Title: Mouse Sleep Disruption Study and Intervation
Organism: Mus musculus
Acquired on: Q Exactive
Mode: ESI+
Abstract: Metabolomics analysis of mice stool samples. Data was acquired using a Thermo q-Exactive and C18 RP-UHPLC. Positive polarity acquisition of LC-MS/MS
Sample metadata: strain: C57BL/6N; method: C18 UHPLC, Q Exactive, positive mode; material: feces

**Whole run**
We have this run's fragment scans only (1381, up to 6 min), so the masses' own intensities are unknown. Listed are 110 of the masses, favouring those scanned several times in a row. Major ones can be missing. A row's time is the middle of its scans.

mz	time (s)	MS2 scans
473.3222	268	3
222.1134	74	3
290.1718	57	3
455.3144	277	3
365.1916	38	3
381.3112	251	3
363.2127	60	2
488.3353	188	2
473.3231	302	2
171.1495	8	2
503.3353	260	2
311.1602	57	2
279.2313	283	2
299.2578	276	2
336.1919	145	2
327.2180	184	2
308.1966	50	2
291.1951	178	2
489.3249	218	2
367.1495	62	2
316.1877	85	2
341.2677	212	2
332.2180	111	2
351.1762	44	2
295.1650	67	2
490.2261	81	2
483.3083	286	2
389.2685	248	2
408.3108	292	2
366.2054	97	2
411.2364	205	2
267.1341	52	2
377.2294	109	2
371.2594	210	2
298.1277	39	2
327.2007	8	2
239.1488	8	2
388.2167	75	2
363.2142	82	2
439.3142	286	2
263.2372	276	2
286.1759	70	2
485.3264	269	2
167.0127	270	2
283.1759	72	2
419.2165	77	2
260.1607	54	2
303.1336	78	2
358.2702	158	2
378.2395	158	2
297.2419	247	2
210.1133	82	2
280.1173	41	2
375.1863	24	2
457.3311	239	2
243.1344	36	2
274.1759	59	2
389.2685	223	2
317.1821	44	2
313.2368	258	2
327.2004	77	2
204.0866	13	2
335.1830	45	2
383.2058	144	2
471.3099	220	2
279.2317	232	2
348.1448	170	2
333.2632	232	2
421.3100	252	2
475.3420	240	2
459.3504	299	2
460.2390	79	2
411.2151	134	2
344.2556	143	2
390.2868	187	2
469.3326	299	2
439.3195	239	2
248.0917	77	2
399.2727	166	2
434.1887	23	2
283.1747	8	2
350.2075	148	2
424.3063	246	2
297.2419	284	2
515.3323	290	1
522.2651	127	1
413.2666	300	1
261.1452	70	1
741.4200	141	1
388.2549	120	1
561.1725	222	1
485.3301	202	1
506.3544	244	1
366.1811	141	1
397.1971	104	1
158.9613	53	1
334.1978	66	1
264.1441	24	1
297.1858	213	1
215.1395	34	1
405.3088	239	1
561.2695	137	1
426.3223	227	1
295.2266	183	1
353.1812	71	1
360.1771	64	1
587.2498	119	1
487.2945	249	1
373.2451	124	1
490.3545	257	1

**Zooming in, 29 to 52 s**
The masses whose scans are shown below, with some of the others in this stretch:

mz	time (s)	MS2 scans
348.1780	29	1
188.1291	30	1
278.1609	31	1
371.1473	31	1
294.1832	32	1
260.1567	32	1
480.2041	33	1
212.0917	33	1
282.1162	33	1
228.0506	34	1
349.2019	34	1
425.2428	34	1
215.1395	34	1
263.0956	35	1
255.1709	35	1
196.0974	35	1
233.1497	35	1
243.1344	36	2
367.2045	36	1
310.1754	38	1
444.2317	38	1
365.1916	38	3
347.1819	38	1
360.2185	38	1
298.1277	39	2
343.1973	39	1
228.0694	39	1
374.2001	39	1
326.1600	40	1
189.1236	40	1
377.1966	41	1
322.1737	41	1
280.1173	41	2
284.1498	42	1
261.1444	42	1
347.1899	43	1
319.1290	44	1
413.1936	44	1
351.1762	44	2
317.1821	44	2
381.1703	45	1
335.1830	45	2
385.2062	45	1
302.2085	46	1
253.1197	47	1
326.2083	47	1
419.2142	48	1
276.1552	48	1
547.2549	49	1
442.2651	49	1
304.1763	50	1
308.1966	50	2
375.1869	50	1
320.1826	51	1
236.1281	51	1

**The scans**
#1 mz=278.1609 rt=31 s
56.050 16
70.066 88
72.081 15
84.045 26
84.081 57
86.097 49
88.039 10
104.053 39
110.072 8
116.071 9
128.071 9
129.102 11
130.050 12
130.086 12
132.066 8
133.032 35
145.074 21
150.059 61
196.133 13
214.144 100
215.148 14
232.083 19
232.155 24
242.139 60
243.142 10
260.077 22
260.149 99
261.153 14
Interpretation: Tentative composition C12H24NO6+. Confidence 0.54.
Fragment ions:
  56.050 C3H6N+
  70.066 C4H8N+
  72.081 C4H10N+
  84.045 C4H6NO+ (C8H18O5 lost)
  84.081 C5H10N+ (C7H14O6 lost)
  86.097 C5H12N+ (C7H12O6 lost)
  88.039 C3H6NO2+ (C9H18O4 lost)
  116.071 C5H10NO2+ (C7H14O4 lost)
  128.071 C6H10NO2+ (C6H14O4 lost)
  130.050 C5H8NO3+ (C7H16O3 lost)
  132.066 C5H10NO3+ (C7H14O3 lost)
  196.133 C11H18NO2+
  214.144 C11H20NO3+ (CH2O2 + H2O lost)
  232.155 C11H22NO4+ (CH2O2 lost)
  242.139 C12H20NO4+ (2 H2O lost)
  260.149 C12H22NO5+ (H2O lost)

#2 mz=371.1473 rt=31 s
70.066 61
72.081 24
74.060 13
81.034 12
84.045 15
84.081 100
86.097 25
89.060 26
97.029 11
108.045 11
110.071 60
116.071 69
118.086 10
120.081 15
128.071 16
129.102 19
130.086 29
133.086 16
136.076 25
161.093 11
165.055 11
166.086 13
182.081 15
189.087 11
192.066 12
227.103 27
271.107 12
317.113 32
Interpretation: Small ions: 118.086 C5H12NO2+, 116.071 C5H10NO2+, 89.060 C4H9O2+, 86.097 C5H12N+, 84.081 C5H10N+, 84.045 C4H6NO+, 74.060 C3H8NO+, 72.081 C4H10N+, 70.066 C4H8N+.

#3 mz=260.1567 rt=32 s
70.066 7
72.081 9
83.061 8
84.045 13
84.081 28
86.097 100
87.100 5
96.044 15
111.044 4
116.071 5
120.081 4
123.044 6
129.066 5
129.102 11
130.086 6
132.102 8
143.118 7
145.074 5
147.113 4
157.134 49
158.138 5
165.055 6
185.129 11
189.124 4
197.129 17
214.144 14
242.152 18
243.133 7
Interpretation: Small ions: 86.097 C5H12N+, 72.081 C4H10N+.

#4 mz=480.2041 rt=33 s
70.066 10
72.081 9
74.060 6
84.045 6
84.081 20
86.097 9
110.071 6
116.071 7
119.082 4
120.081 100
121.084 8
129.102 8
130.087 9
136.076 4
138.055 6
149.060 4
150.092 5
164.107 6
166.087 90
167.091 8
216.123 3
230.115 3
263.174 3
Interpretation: Small ions: 116.071 C5H10NO2+, 86.097 C5H12N+, 84.081 C5H10N+, 84.045 C4H6NO+, 74.060 C3H8NO+, 72.081 C4H10N+, 70.066 C4H8N+.

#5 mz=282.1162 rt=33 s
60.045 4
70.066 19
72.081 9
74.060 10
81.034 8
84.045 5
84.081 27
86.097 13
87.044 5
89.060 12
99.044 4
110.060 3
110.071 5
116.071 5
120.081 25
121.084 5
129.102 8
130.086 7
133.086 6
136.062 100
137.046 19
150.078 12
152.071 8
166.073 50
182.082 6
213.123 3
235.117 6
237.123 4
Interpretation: Small ions: 89.060 C4H9O2+, 86.097 C5H12N+, 84.081 C5H10N+, 74.060 C3H8NO+, 72.081 C4H10N+, 70.066 C4H8N+.

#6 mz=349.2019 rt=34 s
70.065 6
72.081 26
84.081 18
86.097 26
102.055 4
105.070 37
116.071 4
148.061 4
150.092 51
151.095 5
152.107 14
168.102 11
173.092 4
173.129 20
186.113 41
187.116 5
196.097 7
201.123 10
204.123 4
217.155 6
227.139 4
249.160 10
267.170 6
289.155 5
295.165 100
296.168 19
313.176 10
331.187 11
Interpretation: Small ions: 105.070 C8H9+, 86.097 C5H12N+, 84.081 C5H10N+, 72.081 C4H10N+, 70.065 C4H8N+.

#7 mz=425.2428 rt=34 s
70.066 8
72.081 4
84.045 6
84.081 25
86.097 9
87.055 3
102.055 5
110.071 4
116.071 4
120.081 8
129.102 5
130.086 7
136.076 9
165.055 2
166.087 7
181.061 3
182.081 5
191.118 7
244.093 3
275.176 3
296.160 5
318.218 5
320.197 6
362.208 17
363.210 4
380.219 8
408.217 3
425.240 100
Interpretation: Precursor loses NH3 to 408.217. Small ions: 116.071 C5H10NO2+, 102.055 C4H8NO2+, 87.055 C3H7N2O+, 86.097 C5H12N+, 84.081 C5H10N+, 84.045 C4H6NO+, 72.081 C4H10N+, 70.066 C4H8N+.

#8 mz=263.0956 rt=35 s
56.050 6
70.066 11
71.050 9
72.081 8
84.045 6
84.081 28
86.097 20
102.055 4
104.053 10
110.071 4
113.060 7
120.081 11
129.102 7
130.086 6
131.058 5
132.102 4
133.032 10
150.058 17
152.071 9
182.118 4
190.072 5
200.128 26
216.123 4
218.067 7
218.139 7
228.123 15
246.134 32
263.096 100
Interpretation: Small ions: 84.081 C5H10N+, 84.045 C4H6NO+, 72.081 C4H10N+, 71.050 C4H7O+, 70.066 C4H8N+, 56.050 C3H6N+.

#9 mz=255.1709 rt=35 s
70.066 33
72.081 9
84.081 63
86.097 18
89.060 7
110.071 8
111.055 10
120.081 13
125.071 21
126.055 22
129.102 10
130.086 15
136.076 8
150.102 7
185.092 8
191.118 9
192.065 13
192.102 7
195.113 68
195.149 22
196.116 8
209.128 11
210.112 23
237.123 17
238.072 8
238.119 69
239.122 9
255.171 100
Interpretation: Tentative composition C13H23N2O3+. This spectrum alone may not be enough to confirm it. Confidence 0.72.
Fragment ions:
  70.066 C4H8N+ (C9H15NO3 lost)
  72.081 C4H10N+ (C9H13NO3 lost)
  84.081 C5H10N+ (C8H13NO3 lost)
  86.097 C5H12N+ (C8H11NO3 lost)
  111.055 C5H7N2O+ (C8H16O2 lost)
  125.071 C6H9N2O+ (C7H14O2 lost)
  126.055 C6H8NO2+ (C7H15NO lost)
  136.076 C8H10NO+ (C5H13NO2 lost)
  185.092 C8H13N2O3+ (C5H10 lost)
  191.118 C11H15N2O+
  192.102 C11H14NO2+
  195.113 C10H15N2O2+ (C3H8O lost)
  195.149 C11H19N2O+ (C2H4O2 lost)
  209.128 C11H17N2O2+ (C2H6O lost)
  210.112 C11H16NO3+ (C2H7N lost)
  255.171 precursor

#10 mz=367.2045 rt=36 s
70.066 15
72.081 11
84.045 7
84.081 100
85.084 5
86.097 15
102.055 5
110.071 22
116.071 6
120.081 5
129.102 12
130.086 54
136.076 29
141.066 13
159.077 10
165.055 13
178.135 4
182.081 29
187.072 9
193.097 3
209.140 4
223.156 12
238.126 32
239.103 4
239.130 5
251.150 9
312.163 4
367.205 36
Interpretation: Small ions: 141.066 C6H9N2O2+, 116.071 C5H10NO2+, 86.097 C5H12N+, 84.081 C5H10N+, 84.045 C4H6NO+, 72.081 C4H10N+, 70.066 C4H8N+. Ranked ion formulas (unconfirmed): C19H31N2O3S+, score 0.22.

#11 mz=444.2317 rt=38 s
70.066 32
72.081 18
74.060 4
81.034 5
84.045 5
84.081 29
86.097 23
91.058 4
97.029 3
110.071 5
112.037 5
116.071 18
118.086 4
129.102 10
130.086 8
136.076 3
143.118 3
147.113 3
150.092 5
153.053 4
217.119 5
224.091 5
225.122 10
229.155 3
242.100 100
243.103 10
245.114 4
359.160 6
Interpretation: Small ions: 116.071 C5H10NO2+, 86.097 C5H12N+, 84.081 C5H10N+, 84.045 C4H6NO+, 72.081 C4H10N+, 70.066 C4H8N+.

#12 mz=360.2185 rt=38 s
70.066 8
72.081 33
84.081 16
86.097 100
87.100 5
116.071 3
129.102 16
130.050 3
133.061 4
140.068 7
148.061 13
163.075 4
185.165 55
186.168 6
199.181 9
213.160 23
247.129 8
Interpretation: Small ions: 86.097 C5H12N+, 84.081 C5H10N+, 72.081 C4H10N+, 70.066 C4H8N+.

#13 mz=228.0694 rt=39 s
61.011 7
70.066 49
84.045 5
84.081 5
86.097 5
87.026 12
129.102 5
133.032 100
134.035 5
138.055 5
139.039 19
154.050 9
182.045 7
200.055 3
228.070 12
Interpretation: Tentative composition C10H14NO3S+. Confidence 0.70.
Fragment ions:
  61.011 C2H5S+ (C8H9NO3 lost)
  70.066 C4H8N+ (C6H6O3S lost)
  84.045 C4H6NO+ (C6H8O2S lost)
  84.081 C5H10N+ (C5H4O3S lost)
  87.026 C4H7S+ (C6H7NO3 lost)
  133.032 C5H9O2S+ (C5H5NO lost)
  138.055 C7H8NO2+ (C3H6OS lost)
  139.039 C7H7O3+ (C3H7NS lost)
  154.050 C7H8NO3+ (C3H6S lost)
  228.070 precursor
Structure candidates for C10H14NO3S [M]+, most likely first:
  CSCCC(C(=O)O)[n+]1cccc(O)c1 (in silico) 0.17
  none of these 0.83

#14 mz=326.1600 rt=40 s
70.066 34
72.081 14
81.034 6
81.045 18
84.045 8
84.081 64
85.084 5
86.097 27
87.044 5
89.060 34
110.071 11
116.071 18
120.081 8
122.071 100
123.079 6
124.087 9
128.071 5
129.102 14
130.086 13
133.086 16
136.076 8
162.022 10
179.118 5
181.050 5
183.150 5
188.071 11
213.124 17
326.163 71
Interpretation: C16H24NO6+; most likely C16H23NO6 as [M+H]+. No structure assigned. A better scan would help confirm this. Confidence 0.75.
Fragment ions:
  70.066 C4H8N+
  72.081 C4H10N+
  81.034 C5H5O+
  84.045 C4H6NO+
  84.081 C5H10N+
  86.097 C5H12N+
  87.044 C4H7O2+
  89.060 C4H9O2+
  116.071 C5H10NO2+
  128.071 C6H10NO2+ (C10H14O4 lost)
  133.086 C6H13O3+ (C10H11NO3 lost)
  136.076 C8H10NO+ (C8H14O5 lost)
  181.050 C9H9O4+ (C7H15NO2 lost)
  326.163 precursor

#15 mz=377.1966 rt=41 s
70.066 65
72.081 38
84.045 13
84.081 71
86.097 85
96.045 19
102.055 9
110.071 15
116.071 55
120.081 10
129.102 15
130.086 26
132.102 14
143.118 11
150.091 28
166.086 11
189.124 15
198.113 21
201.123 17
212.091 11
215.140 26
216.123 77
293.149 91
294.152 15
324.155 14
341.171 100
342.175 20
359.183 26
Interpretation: Small ions: 116.071 C5H10NO2+, 102.055 C4H8NO2+, 86.097 C5H12N+, 84.081 C5H10N+, 84.045 C4H6NO+, 72.081 C4H10N+, 70.066 C4H8N+.

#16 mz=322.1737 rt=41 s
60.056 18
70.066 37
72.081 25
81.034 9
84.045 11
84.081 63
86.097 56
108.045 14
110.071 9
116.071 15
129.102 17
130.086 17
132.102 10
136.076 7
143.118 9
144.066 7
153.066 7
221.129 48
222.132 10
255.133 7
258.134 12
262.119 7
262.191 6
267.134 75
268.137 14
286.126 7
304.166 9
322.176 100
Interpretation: C16H24N3O4+; most likely C16H23N3O4 as [M+H]+. No structure assigned. Confidence 0.73.
Fragment ions:
  70.066 C4H8N+
  72.081 C4H10N+
  81.034 C5H5O+
  84.045 C4H6NO+
  84.081 C5H10N+
  86.097 C5H12N+
  108.045 C6H6NO+
  110.071 C5H8N3+
  116.071 C5H10NO2+
  132.102 C6H14NO2+ (C10H10N2O2 lost)
  136.076 C8H10NO+ (C8H14N2O3 lost)
  143.118 C7H15N2O+ (C9H9NO3 lost)
  144.066 C6H10NO3+ (C10H14N2O lost)
  153.066 C7H9N2O2+ (C9H15NO2 lost)
  221.129 C12H17N2O2+ (C4H7NO2 lost)
  255.133 C12H19N2O4+ (C4H5N lost)
  262.119 C13H16N3O3+ (C3H8O lost)
  267.134 C13H19N2O4+ (C3H5N lost)
  304.166 C16H22N3O3+ (H2O lost)
  322.176 precursor

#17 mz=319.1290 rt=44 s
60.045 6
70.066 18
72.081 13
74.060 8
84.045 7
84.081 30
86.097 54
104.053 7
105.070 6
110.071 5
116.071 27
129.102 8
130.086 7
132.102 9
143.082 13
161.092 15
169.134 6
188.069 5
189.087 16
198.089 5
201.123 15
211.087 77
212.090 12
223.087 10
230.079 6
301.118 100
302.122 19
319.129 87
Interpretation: Reads as metal adduct ion. Confidence 0.55.

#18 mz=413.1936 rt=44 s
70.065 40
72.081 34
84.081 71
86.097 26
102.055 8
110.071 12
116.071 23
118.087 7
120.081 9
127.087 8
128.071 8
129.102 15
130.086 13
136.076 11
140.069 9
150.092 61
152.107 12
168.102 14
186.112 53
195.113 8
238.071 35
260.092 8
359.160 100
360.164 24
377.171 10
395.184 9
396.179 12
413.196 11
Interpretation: Precursor loses 2 H2O to 377.171, 3 H2O to 359.160. Small ions: 118.087 C5H12NO2+, 116.071 C5H10NO2+, 102.055 C4H8NO2+, 86.097 C5H12N+, 84.081 C5H10N+, 72.081 C4H10N+, 70.065 C4H8N+. Ranked ion formulas (unconfirmed): C19H29N2O8+, score 0.14.

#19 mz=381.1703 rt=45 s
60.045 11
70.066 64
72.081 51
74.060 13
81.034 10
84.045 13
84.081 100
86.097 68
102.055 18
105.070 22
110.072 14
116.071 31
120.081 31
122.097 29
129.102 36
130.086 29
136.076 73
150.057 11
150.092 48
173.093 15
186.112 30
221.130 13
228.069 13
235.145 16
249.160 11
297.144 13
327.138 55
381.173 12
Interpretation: Precursor loses 3 H2O to 327.138. Small ions: 122.097 C8H12N+, 116.071 C5H10NO2+, 105.070 C8H9+, 102.055 C4H8NO2+, 86.097 C5H12N+, 84.081 C5H10N+, 84.045 C4H6NO+, 74.060 C3H8NO+, 72.081 C4H10N+, 70.066 C4H8N+, 60.045 C2H6NO+.

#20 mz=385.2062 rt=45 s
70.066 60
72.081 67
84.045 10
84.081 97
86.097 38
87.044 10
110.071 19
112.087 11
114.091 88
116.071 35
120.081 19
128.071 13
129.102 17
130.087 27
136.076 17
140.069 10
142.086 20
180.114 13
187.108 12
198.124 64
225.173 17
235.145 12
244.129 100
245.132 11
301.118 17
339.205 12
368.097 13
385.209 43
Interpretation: Small ions: 116.071 C5H10NO2+, 87.044 C4H7O2+, 86.097 C5H12N+, 84.081 C5H10N+, 84.045 C4H6NO+, 72.081 C4H10N+, 70.066 C4H8N+. Ranked ion formulas (unconfirmed): C17H29N4O6+, score 0.11.

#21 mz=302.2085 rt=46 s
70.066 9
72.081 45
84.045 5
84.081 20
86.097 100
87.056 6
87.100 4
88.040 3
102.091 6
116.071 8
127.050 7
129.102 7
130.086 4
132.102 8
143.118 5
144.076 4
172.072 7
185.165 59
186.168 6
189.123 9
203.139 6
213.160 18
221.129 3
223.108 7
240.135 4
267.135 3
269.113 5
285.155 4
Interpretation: C14H28N3O4+; most likely C14H27N3O4 as [M+H]+. No structure assigned. A better scan would help confirm this. Confidence 0.80.
Fragment ions:
  70.066 C4H8N+
  72.081 C4H10N+
  84.045 C4H6NO+
  84.081 C5H10N+
  86.097 C5H12N+
  87.056 C3H7N2O+
  102.091 C5H12NO+
  116.071 C5H10NO2+ (C9H18N2O2 lost)
  127.050 C5H7N2O2+ (C9H21NO2 lost)
  132.102 C6H14NO2+ (C8H14N2O2 lost)
  143.118 C7H15N2O+ (C7H13NO3 lost)
  172.072 C6H10N3O3+ (C8H18O lost)
  185.165 C10H21N2O+ (C4H7NO3 lost)
  189.123 C8H17N2O3+ (C6H11NO lost)
  203.139 C9H19N2O3+ (C5H9NO lost)
  213.160 C11H21N2O2+ (C3H7NO2 lost)
  240.135 C11H18N3O3+

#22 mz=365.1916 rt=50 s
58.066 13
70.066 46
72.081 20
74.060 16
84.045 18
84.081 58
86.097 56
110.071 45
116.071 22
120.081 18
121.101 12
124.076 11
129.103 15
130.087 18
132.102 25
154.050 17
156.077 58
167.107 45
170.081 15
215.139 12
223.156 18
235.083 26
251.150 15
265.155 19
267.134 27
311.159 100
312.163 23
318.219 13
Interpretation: C15H29N2O8+; most likely C15H28N2O8 as [M+H]+. No structure assigned. A better scan would help confirm this. Confidence 0.71.
Fragment ions:
  58.066 C3H8N+
  70.066 C4H8N+
  72.081 C4H10N+
  74.060 C3H8NO+
  84.045 C4H6NO+
  84.081 C5H10N+
  86.097 C5H12N+
  116.071 C5H10NO2+
  121.101 C9H13+
  124.076 C7H10NO+
  132.102 C6H14NO2+
  154.050 C7H8NO3+
  167.107 C10H15O2+ (C5H14N2O6 lost)
  170.081 C8H12NO3+ (C7H17NO5 lost)
  215.139 C10H19N2O3+ (C5H10O5 lost)
  223.156 C13H21NO2+•
  235.083 C12H13NO4+•
  251.150 C11H23O6+ (C4H6N2O2 lost)
  265.155 C14H21N2O3+
  267.134 C13H19N2O4+
  311.159 C15H23N2O5+ (3 H2O lost)

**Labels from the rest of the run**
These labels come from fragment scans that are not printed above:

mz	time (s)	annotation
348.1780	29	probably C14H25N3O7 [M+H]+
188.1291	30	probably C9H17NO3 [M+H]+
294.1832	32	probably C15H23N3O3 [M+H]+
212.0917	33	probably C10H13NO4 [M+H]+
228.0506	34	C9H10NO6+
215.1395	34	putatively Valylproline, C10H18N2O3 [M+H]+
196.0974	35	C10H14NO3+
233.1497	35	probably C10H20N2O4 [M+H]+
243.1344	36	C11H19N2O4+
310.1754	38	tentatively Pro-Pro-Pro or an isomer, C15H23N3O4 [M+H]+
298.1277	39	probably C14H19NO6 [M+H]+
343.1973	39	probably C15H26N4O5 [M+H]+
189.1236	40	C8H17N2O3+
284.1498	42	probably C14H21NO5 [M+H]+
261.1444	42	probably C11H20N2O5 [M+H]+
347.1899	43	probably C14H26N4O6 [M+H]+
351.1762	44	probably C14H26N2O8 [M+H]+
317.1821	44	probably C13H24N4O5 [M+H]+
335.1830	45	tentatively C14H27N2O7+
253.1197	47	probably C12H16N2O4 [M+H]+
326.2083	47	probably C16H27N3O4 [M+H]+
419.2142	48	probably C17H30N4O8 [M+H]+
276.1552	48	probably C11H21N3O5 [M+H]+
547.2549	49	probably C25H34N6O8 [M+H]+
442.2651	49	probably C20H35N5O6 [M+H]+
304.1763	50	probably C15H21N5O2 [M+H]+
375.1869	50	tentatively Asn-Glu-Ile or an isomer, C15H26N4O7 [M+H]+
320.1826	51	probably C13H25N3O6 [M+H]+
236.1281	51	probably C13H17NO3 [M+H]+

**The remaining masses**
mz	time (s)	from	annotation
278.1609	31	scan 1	tentatively C12H24NO6+
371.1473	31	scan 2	unknown
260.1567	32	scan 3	unknown
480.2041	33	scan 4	unknown
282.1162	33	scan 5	unknown
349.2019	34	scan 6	unknown
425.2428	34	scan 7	unknown
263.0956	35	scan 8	unknown
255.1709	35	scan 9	tentatively C13H23N2O3+
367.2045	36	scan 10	unknown
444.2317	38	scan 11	unknown
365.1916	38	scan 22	probably C15H28N2O8 [M+H]+
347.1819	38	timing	probably [M+H-H2O]+ of the molecule that gives 365.1916 (C15H28N2O8)
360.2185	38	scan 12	unknown
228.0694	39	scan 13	tentatively C10H14NO3S+
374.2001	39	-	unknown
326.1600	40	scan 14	probably C16H23NO6 [M+H]+
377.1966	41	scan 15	unknown
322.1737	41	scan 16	probably C16H23N3O4 [M+H]+
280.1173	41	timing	probably [M+H-H2O]+ of the molecule that gives 298.1277 (C14H19NO6)
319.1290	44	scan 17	probably a metal adduct ion
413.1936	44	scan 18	unknown
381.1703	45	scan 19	unknown
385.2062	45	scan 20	unknown
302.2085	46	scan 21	probably C14H27N3O4 [M+H]+
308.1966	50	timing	probably [M+H-H2O]+ of the molecule that gives 326.2083 (C16H27N3O4)

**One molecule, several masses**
- At 38 s, 2 masses probably come from one molecule, C15H28N2O8: 365.1916 [M+H]+ and 347.1819 [M+H-H2O]+.
- At 39 s, 2 masses probably come from one molecule, C14H19NO6: 298.1277 [M+H]+ and 280.1173 [M+H-H2O]+.
- At 47 s, 2 masses probably come from one molecule, C16H27N3O4: 326.2083 [M+H]+ and 308.1966 [M+H-H2O]+.